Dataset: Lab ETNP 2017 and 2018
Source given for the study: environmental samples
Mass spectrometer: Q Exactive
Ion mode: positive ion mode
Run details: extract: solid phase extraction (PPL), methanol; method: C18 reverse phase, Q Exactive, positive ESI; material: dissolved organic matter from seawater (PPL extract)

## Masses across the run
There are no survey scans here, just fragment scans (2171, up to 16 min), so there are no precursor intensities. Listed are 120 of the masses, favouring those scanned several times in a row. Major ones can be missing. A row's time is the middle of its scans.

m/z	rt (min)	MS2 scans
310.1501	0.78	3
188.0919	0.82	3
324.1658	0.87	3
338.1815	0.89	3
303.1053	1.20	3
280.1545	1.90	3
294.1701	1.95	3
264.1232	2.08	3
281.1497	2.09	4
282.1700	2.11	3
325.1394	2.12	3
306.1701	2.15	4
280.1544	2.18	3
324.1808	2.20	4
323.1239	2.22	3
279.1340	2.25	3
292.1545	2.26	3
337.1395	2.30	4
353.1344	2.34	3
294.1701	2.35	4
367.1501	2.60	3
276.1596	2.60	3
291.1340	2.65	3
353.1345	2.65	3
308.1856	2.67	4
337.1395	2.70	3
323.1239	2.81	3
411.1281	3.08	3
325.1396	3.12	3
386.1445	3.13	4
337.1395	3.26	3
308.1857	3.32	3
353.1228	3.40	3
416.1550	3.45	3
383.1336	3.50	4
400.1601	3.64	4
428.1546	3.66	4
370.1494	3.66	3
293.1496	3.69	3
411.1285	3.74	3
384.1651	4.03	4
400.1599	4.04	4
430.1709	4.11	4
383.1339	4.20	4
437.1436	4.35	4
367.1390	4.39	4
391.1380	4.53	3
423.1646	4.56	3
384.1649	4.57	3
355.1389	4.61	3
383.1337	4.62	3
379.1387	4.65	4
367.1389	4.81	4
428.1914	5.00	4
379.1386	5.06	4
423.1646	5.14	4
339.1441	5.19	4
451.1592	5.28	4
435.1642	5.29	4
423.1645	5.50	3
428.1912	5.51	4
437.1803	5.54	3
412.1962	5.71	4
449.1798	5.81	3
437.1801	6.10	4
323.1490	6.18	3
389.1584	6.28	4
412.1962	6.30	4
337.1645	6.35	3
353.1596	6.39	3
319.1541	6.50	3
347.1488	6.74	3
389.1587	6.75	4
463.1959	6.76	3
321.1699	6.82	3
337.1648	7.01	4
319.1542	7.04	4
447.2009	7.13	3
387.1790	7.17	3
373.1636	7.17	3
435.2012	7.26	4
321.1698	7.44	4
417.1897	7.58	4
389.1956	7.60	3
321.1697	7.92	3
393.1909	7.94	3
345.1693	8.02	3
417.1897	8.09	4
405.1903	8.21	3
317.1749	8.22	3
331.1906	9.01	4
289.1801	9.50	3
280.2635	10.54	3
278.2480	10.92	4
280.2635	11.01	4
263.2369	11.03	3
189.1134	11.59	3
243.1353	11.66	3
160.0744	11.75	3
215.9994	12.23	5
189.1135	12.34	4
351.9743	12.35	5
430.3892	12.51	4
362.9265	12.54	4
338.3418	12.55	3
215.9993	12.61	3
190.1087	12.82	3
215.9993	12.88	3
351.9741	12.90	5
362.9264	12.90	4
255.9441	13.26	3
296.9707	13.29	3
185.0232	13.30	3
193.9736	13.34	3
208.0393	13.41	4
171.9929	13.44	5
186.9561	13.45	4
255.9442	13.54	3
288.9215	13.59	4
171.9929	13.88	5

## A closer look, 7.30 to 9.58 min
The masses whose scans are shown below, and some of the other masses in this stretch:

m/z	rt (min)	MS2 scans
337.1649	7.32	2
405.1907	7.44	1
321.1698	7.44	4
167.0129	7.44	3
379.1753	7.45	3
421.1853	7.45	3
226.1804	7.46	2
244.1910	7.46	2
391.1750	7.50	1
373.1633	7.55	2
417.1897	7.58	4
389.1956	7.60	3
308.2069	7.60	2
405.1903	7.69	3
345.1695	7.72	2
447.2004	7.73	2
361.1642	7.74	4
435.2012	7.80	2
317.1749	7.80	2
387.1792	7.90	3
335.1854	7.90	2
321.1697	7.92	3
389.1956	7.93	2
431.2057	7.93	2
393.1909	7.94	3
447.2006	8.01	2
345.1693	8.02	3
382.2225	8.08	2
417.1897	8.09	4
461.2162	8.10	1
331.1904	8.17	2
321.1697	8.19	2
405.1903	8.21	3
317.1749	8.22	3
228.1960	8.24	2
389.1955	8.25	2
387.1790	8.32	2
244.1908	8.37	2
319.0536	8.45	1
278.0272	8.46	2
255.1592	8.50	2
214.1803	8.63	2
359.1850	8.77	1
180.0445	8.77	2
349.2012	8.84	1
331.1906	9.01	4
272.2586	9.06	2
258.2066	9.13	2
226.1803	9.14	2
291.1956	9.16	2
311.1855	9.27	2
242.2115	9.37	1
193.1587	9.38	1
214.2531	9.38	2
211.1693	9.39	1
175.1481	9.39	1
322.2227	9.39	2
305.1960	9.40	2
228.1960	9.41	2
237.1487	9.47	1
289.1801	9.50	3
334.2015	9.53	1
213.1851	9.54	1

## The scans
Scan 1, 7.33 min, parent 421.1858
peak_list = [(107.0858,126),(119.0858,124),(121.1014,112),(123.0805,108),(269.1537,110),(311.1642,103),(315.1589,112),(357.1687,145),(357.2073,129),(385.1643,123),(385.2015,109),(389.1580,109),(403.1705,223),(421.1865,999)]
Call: The ion is C22H29O8+.
Fragment ions:
- 107.0858 C8H11+
- 119.0858 C9H11+
- 121.1014 C9H13+
- 123.0805 C8H11O+
- 269.1537 C18H21O2+
- 311.1642 C20H23O3+
- 315.1589 C19H23O4+
- 385.1643 C22H25O6+
- 421.1865 precursor

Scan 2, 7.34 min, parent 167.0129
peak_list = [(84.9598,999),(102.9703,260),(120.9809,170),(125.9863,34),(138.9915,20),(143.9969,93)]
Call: Likely inorganic or metal-containing ion.

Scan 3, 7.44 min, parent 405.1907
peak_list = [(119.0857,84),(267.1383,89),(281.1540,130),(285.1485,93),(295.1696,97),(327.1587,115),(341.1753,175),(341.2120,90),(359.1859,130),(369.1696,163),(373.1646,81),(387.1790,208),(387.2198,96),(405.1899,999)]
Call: Ion C22H29O7+, likely [M+H]+ of C22H28O7; structure open.
Fragment ions:
- 119.0857 C9H11+
- 267.1383 C18H19O2+
- 281.1540 C19H21O2+
- 285.1485 C18H21O3+
- 295.1696 C20H23O2+
- 327.1587 C20H23O4+
- 341.1753 C21H25O4+
- 359.1859 C21H27O5+
- 369.1696 C22H25O5+
- 373.1646 C21H25O6+
- 405.1899 precursor

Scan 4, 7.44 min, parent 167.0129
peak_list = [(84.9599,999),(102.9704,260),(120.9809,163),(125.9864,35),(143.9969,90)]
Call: Likely inorganic or metal-containing ion.

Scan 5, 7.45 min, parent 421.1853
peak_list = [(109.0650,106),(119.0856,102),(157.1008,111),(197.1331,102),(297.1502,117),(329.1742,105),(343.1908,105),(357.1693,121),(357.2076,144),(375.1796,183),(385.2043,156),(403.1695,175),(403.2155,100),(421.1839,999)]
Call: Ion C22H29O8+, likely [M+H]+ of C22H28O8; structure open.
Fragment ions:
- 109.0650 C7H9O+
- 119.0856 C9H11+
- 157.1008 C12H13+
- 197.1331 C15H17+
- 329.1742 C20H25O4+
- 343.1908 C21H27O4+
- 357.1693 C21H25O5+
- 375.1796 C21H27O6+
- 421.1839 precursor

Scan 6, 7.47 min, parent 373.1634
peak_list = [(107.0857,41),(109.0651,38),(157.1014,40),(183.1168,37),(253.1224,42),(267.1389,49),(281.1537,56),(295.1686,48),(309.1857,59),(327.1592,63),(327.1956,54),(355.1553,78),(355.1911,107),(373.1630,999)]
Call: The ion is C21H25O6+. Possibly formed in the source.
Fragment ions:
- 107.0857 C8H11+
- 109.0651 C7H9O+
- 157.1014 C12H13+
- 183.1168 C14H15+
- 253.1224 C17H17O2+
- 267.1389 C18H19O2+
- 281.1537 C19H21O2+
- 295.1686 C20H23O2+
- 327.1592 C20H23O4+
- 355.1553 C21H23O5+
- 373.1630 precursor

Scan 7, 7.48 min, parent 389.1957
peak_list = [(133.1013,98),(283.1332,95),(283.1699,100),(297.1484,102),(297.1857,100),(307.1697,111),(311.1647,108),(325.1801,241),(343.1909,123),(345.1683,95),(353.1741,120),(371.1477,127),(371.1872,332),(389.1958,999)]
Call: Ion C22H29O6+, likely [M+H]+ of C22H28O6; structure open.
Fragment ions:
- 133.1013 C10H13+
- 283.1332 C18H19O3+
- 283.1699 C19H23O2+
- 297.1484 C19H21O3+
- 297.1857 C20H25O2+
- 307.1697 C21H23O2+
- 311.1647 C20H23O3+
- 325.1801 C21H25O3+
- 343.1909 C21H27O4+
- 353.1741 C22H25O4+
- 389.1958 precursor
Candidates for C22H28O6 [M+H]+, with the chance of each:
- Quassin, COC1=CC(C)C2CC3OC(=O)CC4C(C)=C(OC)C(=O)C(C2(C)C1=O)C34C: 0.36
- CC(C)C12OC1CC1(O)C3(C)CCC4=C(COC4=O)C3CC3OC31C2CC=O: 0.11
- COC1=CC(C)C2CC3OC(=O)C=C4C(C)C5OCOC5C(C43C)C2(C)C1=O: 0.08
- CC(C)C1(C)CC2OC23C2(C)CCC4=C(COC4=O)C2CC2OC23C1(O)C=O: 0.05
- none of these: 0.40

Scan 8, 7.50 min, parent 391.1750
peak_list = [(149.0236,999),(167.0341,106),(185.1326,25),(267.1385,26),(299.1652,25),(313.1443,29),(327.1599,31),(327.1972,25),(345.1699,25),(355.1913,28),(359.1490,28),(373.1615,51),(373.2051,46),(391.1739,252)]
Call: Ion C21H27O7+, likely [M+H]+ of C21H26O7; structure open. This scan alone may not settle the call.
Fragment ions:
- 149.0236 C8H5O3+
- 167.0341 C8H7O4+
- 391.1739 precursor

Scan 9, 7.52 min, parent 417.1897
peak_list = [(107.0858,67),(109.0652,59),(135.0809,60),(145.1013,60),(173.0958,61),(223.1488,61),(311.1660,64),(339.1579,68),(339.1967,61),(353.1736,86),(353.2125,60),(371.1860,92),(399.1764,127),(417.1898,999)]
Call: Ion formula probably C23H29O7+.
Fragment ions:
- 107.0858 C8H11+
- 109.0652 C7H9O+
- 135.0809 C9H11O+
- 145.1013 C11H13+
- 173.0958 C12H13O+
- 223.1488 C17H19+
- 339.1967 C22H27O3+
- 371.1860 C22H27O5+
- 417.1898 precursor

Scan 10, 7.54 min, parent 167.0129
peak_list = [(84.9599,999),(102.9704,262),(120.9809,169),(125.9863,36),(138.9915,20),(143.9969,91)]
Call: Likely inorganic or metal-containing ion.

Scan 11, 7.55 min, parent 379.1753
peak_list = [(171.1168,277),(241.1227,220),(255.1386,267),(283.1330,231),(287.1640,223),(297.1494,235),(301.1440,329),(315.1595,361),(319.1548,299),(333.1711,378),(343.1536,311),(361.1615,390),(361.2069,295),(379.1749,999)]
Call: Ion C20H27O7+, likely [M+H]+ of C20H26O7; structure open.
Fragment ions:
- 171.1168 C13H15+
- 241.1227 C16H17O2+
- 255.1386 C17H19O2+
- 283.1330 C18H19O3+
- 287.1640 C18H23O3+
- 297.1494 C19H21O3+
- 301.1440 C18H21O4+
- 315.1595 C19H23O4+
- 319.1548 C18H23O5+
- 343.1536 C20H23O5+
- 379.1749 precursor

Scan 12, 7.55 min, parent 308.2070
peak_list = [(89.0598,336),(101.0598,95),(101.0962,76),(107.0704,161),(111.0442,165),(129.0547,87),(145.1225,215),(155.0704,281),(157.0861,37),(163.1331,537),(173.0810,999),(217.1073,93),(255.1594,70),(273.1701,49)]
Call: The ion is C14H30NO6+.
Fragment ions:
- 89.0598 C4H9O2+
- 101.0598 C5H9O2+
- 101.0962 C6H13O+
- 107.0704 C4H11O3+
- 111.0442 C6H7O2+
- 129.0547 C6H9O3+
- 145.1225 C8H17O2+
- 155.0704 C8H11O3+
- 163.1331 C8H19O3+
- 255.1594 C14H23O4+
- 273.1701 C14H25O5+

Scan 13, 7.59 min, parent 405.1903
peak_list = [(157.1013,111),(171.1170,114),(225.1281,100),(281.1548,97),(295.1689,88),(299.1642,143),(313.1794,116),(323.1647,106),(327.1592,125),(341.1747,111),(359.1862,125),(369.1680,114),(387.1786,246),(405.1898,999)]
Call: Ion C22H29O7+, likely [M+H]+ of C22H28O7; structure open.
Fragment ions:
- 157.1013 C12H13+
- 171.1170 C13H15+
- 225.1281 C16H17O+
- 281.1548 C19H21O2+
- 295.1689 C20H23O2+
- 299.1642 C19H23O3+
- 313.1794 C20H25O3+
- 323.1647 C21H23O3+
- 327.1592 C20H23O4+
- 341.1747 C21H25O4+
- 359.1862 C21H27O5+
- 405.1898 precursor

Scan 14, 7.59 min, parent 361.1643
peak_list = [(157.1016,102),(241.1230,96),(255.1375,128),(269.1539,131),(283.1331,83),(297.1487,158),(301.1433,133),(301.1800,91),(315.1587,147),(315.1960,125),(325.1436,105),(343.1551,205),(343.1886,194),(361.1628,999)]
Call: Ion C20H25O6+, likely [M+H]+ of C20H24O6; structure open.
Fragment ions:
- 157.1016 C12H13+
- 241.1230 C16H17O2+
- 255.1375 C17H19O2+
- 269.1539 C18H21O2+
- 283.1331 C18H19O3+
- 297.1487 C19H21O3+
- 301.1433 C18H21O4+
- 315.1587 C19H23O4+
- 325.1436 C20H21O4+
- 343.1551 C20H23O5+
- 361.1628 precursor

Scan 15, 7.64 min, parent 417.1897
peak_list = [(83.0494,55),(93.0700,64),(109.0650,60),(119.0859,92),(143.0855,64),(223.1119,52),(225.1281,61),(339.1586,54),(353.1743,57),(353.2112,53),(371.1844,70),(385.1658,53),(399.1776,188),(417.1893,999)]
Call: Ion formula probably C23H29O7+. This scan alone may not settle the call.
Fragment ions:
- 83.0494 C5H7O+
- 93.0700 C7H9+
- 109.0650 C7H9O+
- 119.0859 C9H11+
- 143.0855 C11H11+
- 223.1119 C16H15O+
- 225.1281 C16H17O+
- 339.1586 C21H23O4+
- 353.1743 C22H25O4+
- 371.1844 C22H27O5+
- 385.1658 C22H25O6+
- 417.1893 precursor

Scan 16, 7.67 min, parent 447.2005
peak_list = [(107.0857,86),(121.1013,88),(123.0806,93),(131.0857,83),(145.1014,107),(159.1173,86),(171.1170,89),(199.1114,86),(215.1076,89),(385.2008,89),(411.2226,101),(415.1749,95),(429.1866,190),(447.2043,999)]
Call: Ion C24H31O8+, likely [M+H]+ of C24H30O8; structure open. This scan alone may not settle the call.
Fragment ions:
- 107.0857 C8H11+
- 121.1013 C9H13+
- 123.0806 C8H11O+
- 131.0857 C10H11+
- 145.1014 C11H13+
- 159.1173 C12H15+
- 171.1170 C13H15+
- 199.1114 C14H15O+
- 215.1076 C14H15O2+
- 385.2008 C23H29O5+
- 415.1749 C23H27O7+
- 447.2043 precursor

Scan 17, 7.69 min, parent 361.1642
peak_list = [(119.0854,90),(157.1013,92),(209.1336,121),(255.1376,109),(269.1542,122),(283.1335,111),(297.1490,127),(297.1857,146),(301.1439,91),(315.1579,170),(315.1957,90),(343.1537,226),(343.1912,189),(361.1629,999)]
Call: Ion C20H25O6+, likely [M+H]+ of C20H24O6; structure open.
Fragment ions:
- 119.0854 C9H11+
- 157.1013 C12H13+
- 209.1336 C16H17+
- 255.1376 C17H19O2+
- 269.1542 C18H21O2+
- 283.1335 C18H19O3+
- 297.1490 C19H21O3+
- 301.1439 C18H21O4+
- 343.1537 C20H23O5+
- 361.1629 precursor

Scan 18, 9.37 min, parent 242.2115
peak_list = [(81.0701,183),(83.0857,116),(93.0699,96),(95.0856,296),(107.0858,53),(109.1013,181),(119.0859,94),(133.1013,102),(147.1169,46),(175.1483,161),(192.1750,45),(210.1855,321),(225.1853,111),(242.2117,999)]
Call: The ion is C14H28NO2+.
Fragment ions:
- 81.0701 C6H9+
- 83.0857 C6H11+
- 93.0699 C7H9+
- 95.0856 C7H11+
- 107.0858 C8H11+
- 109.1013 C8H13+
- 119.0859 C9H11+
- 133.1013 C10H13+
- 147.1169 C11H15+
- 175.1483 C13H19+
- 192.1750 C13H22N+
- 210.1855 C13H24NO+
- 225.1853 C14H25O2+
- 242.2117 precursor

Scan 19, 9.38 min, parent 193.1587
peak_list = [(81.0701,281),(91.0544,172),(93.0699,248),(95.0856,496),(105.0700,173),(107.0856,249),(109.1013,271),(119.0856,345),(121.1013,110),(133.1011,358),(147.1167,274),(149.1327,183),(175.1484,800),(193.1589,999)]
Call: The ion is C13H21O+. Possibly formed in the source.
Fragment ions:
- 81.0701 C6H9+
- 91.0544 C7H7+
- 93.0699 C7H9+
- 95.0856 C7H11+
- 105.0700 C8H9+
- 107.0856 C8H11+
- 109.1013 C8H13+
- 119.0856 C9H11+
- 121.1013 C9H13+
- 133.1011 C10H13+
- 147.1167 C11H15+
- 149.1327 C11H17+
- 175.1484 C13H19+
- 193.1589 precursor

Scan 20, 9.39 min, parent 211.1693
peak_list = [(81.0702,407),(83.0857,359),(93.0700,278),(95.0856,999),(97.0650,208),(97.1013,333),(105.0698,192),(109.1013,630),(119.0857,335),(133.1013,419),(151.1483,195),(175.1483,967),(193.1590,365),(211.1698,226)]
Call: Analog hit: 3-hydroxylauric acid | CCCCCCCCCC(O)CC(=O)O | [M+H-H2O]+ | delta +12.0000 | +C. Ion formula C13H23O2+. The scaffold is a hypothesis.
Fragment ions:
- 81.0702 C6H9+
- 83.0857 C6H11+
- 93.0700 C7H9+
- 95.0856 C7H11+
- 97.0650 C6H9O+
- 97.1013 C7H13+
- 105.0698 C8H9+
- 109.1013 C8H13+
- 133.1013 C10H13+
- 151.1483 C11H19+
- 175.1483 C13H19+
- 193.1590 C13H21O+
- 211.1698 precursor

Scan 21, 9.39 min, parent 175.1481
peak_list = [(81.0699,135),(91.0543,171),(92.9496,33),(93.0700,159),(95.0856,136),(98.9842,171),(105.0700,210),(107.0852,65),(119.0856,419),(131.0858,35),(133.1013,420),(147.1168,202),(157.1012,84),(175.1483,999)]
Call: The ion is C13H19+.
Fragment ions:
- 81.0699 C6H9+
- 91.0543 C7H7+
- 93.0700 C7H9+
- 95.0856 C7H11+
- 105.0700 C8H9+
- 107.0852 C8H11+
- 119.0856 C9H11+
- 131.0858 C10H11+
- 133.1013 C10H13+
- 147.1168 C11H15+
- 175.1483 precursor

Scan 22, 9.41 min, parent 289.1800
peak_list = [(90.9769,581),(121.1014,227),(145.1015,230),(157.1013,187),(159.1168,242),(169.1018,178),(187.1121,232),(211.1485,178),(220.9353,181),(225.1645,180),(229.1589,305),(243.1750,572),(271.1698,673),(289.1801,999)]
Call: The ion is C18H25O3+.
Fragment ions:
- 121.1014 C9H13+
- 145.1015 C11H13+
- 157.1013 C12H13+
- 159.1168 C12H15+
- 169.1018 C13H13+
- 187.1121 C13H15O+
- 211.1485 C16H19+
- 225.1645 C17H21+
- 229.1589 C16H21O+
- 243.1750 C17H23O+
- 271.1698 C18H23O2+
- 289.1801 precursor

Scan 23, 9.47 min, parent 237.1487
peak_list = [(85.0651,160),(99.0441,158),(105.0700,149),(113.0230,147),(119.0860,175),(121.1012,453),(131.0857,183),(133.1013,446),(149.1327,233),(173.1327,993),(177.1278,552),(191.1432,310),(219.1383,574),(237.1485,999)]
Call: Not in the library, but it fragments like Damsin (C=C1C(=O)OC2C1CCC(C)C1CCC(=O)C12C) offset by -12.0000 = -C. Formula C14H20O3, [M+H]+. The link is tentative.
Fragment ions:
- 85.0651 C5H9O+
- 105.0700 C8H9+
- 119.0860 C9H11+
- 121.1012 C9H13+
- 131.0857 C10H11+
- 133.1013 C10H13+
- 149.1327 C11H17+
- 173.1327 C13H17+
- 177.1278 C12H17O+
- 191.1432 C13H19O+
- 219.1383 C14H19O2+
- 237.1485 precursor

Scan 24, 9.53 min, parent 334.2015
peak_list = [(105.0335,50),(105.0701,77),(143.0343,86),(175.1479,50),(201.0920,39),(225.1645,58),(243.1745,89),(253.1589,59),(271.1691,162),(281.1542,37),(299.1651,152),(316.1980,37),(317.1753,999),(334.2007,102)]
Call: Ion C19H28NO4+, likely [M+NH4]+ of C19H24O4; structure open.
Fragment ions:
- 105.0335 C7H5O+
- 105.0701 C8H9+
- 143.0343 C6H7O4+
- 175.1479 C13H19+
- 225.1645 C17H21+
- 243.1745 C17H23O+
- 253.1589 C18H21O+
- 271.1691 C18H23O2+
- 299.1651 C19H23O3+
- 317.1753 C19H25O4+
- 334.2007 precursor

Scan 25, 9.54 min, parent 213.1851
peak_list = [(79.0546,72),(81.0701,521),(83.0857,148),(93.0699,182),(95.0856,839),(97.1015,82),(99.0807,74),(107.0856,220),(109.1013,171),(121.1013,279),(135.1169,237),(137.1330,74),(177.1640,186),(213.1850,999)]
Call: Ion C13H25O2+, likely [M+H]+ of C13H24O2; structure open.
Fragment ions:
- 79.0546 C6H7+
- 81.0701 C6H9+
- 83.0857 C6H11+
- 93.0699 C7H9+
- 95.0856 C7H11+
- 97.1015 C7H13+
- 99.0807 C6H11O+
- 107.0856 C8H11+
- 109.1013 C8H13+
- 135.1169 C10H15+
- 137.1330 C10H17+
- 177.1640 C13H21+
- 213.1850 precursor

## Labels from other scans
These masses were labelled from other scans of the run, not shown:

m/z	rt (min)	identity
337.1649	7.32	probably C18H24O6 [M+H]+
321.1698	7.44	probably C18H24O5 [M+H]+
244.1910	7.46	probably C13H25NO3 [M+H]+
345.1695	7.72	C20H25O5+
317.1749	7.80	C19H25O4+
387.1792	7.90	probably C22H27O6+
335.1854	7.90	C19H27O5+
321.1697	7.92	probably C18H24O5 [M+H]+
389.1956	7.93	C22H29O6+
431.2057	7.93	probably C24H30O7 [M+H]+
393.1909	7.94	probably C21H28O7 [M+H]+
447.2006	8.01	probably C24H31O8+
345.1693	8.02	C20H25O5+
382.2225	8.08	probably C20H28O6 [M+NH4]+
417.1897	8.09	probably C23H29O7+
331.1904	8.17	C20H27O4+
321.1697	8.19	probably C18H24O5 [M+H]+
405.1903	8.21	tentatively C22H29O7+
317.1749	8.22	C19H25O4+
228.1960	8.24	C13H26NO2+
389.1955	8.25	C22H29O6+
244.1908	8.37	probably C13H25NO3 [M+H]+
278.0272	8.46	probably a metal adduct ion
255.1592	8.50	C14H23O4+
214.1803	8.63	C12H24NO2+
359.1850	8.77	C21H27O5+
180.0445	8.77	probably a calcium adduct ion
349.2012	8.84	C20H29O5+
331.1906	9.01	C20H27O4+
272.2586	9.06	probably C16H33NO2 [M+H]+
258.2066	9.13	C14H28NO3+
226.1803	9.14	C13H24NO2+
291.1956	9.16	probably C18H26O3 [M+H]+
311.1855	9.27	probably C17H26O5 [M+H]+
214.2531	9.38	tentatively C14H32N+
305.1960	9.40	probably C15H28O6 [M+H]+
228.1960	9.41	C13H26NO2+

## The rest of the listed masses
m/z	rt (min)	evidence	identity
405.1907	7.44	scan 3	probably C22H28O7 [M+H]+
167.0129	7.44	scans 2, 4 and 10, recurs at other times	probably an inorganic or metal-containing ion (perhaps background, or a peak's tail)
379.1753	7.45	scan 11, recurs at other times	probably C20H26O7 [M+H]+ (perhaps background, or a peak's tail)
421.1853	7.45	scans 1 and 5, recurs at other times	probably C22H28O8 [M+H]+ (perhaps background, or a peak's tail)
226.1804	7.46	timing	probably [M+H-H2O]+ of the molecule that gives 244.1910 (C13H25NO3)
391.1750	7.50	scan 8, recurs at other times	probably C21H26O7 [M+H]+ (perhaps background, or a peak's tail)
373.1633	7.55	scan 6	probably C21H25O6+
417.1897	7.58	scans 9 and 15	tentatively C23H29O7+
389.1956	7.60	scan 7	probably C22H28O6 [M+H]+
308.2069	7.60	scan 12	C14H30NO6+
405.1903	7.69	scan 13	probably C22H28O7 [M+H]+
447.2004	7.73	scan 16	probably C24H30O8 [M+H]+
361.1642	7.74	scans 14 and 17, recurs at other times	probably C20H24O6 [M+H]+ (perhaps background, or a peak's tail)
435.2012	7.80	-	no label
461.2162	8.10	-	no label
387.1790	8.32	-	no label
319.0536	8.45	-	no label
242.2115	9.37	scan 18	C14H28NO2+
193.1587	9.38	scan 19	C13H21O+
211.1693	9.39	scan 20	C13H23O2+
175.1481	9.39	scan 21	C13H19+
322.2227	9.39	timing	probably [M+NH4]+ of the molecule that gives 305.1960 (C15H28O6)
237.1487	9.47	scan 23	probably C14H20O3 [M+H]+
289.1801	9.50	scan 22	C18H25O3+
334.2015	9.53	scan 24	probably C19H24O4 [M+NH4]+
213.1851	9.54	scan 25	probably C13H24O2 [M+H]+

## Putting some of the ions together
- At 7.46 min, 2 masses probably come from one molecule, C13H25NO3: 244.1910 [M+H]+ and 226.1804 [M+H-H2O]+.
- At 9.40 min, 2 masses probably come from one molecule, C15H28O6: 305.1960 [M+H]+ and 322.2227 [M+NH4]+.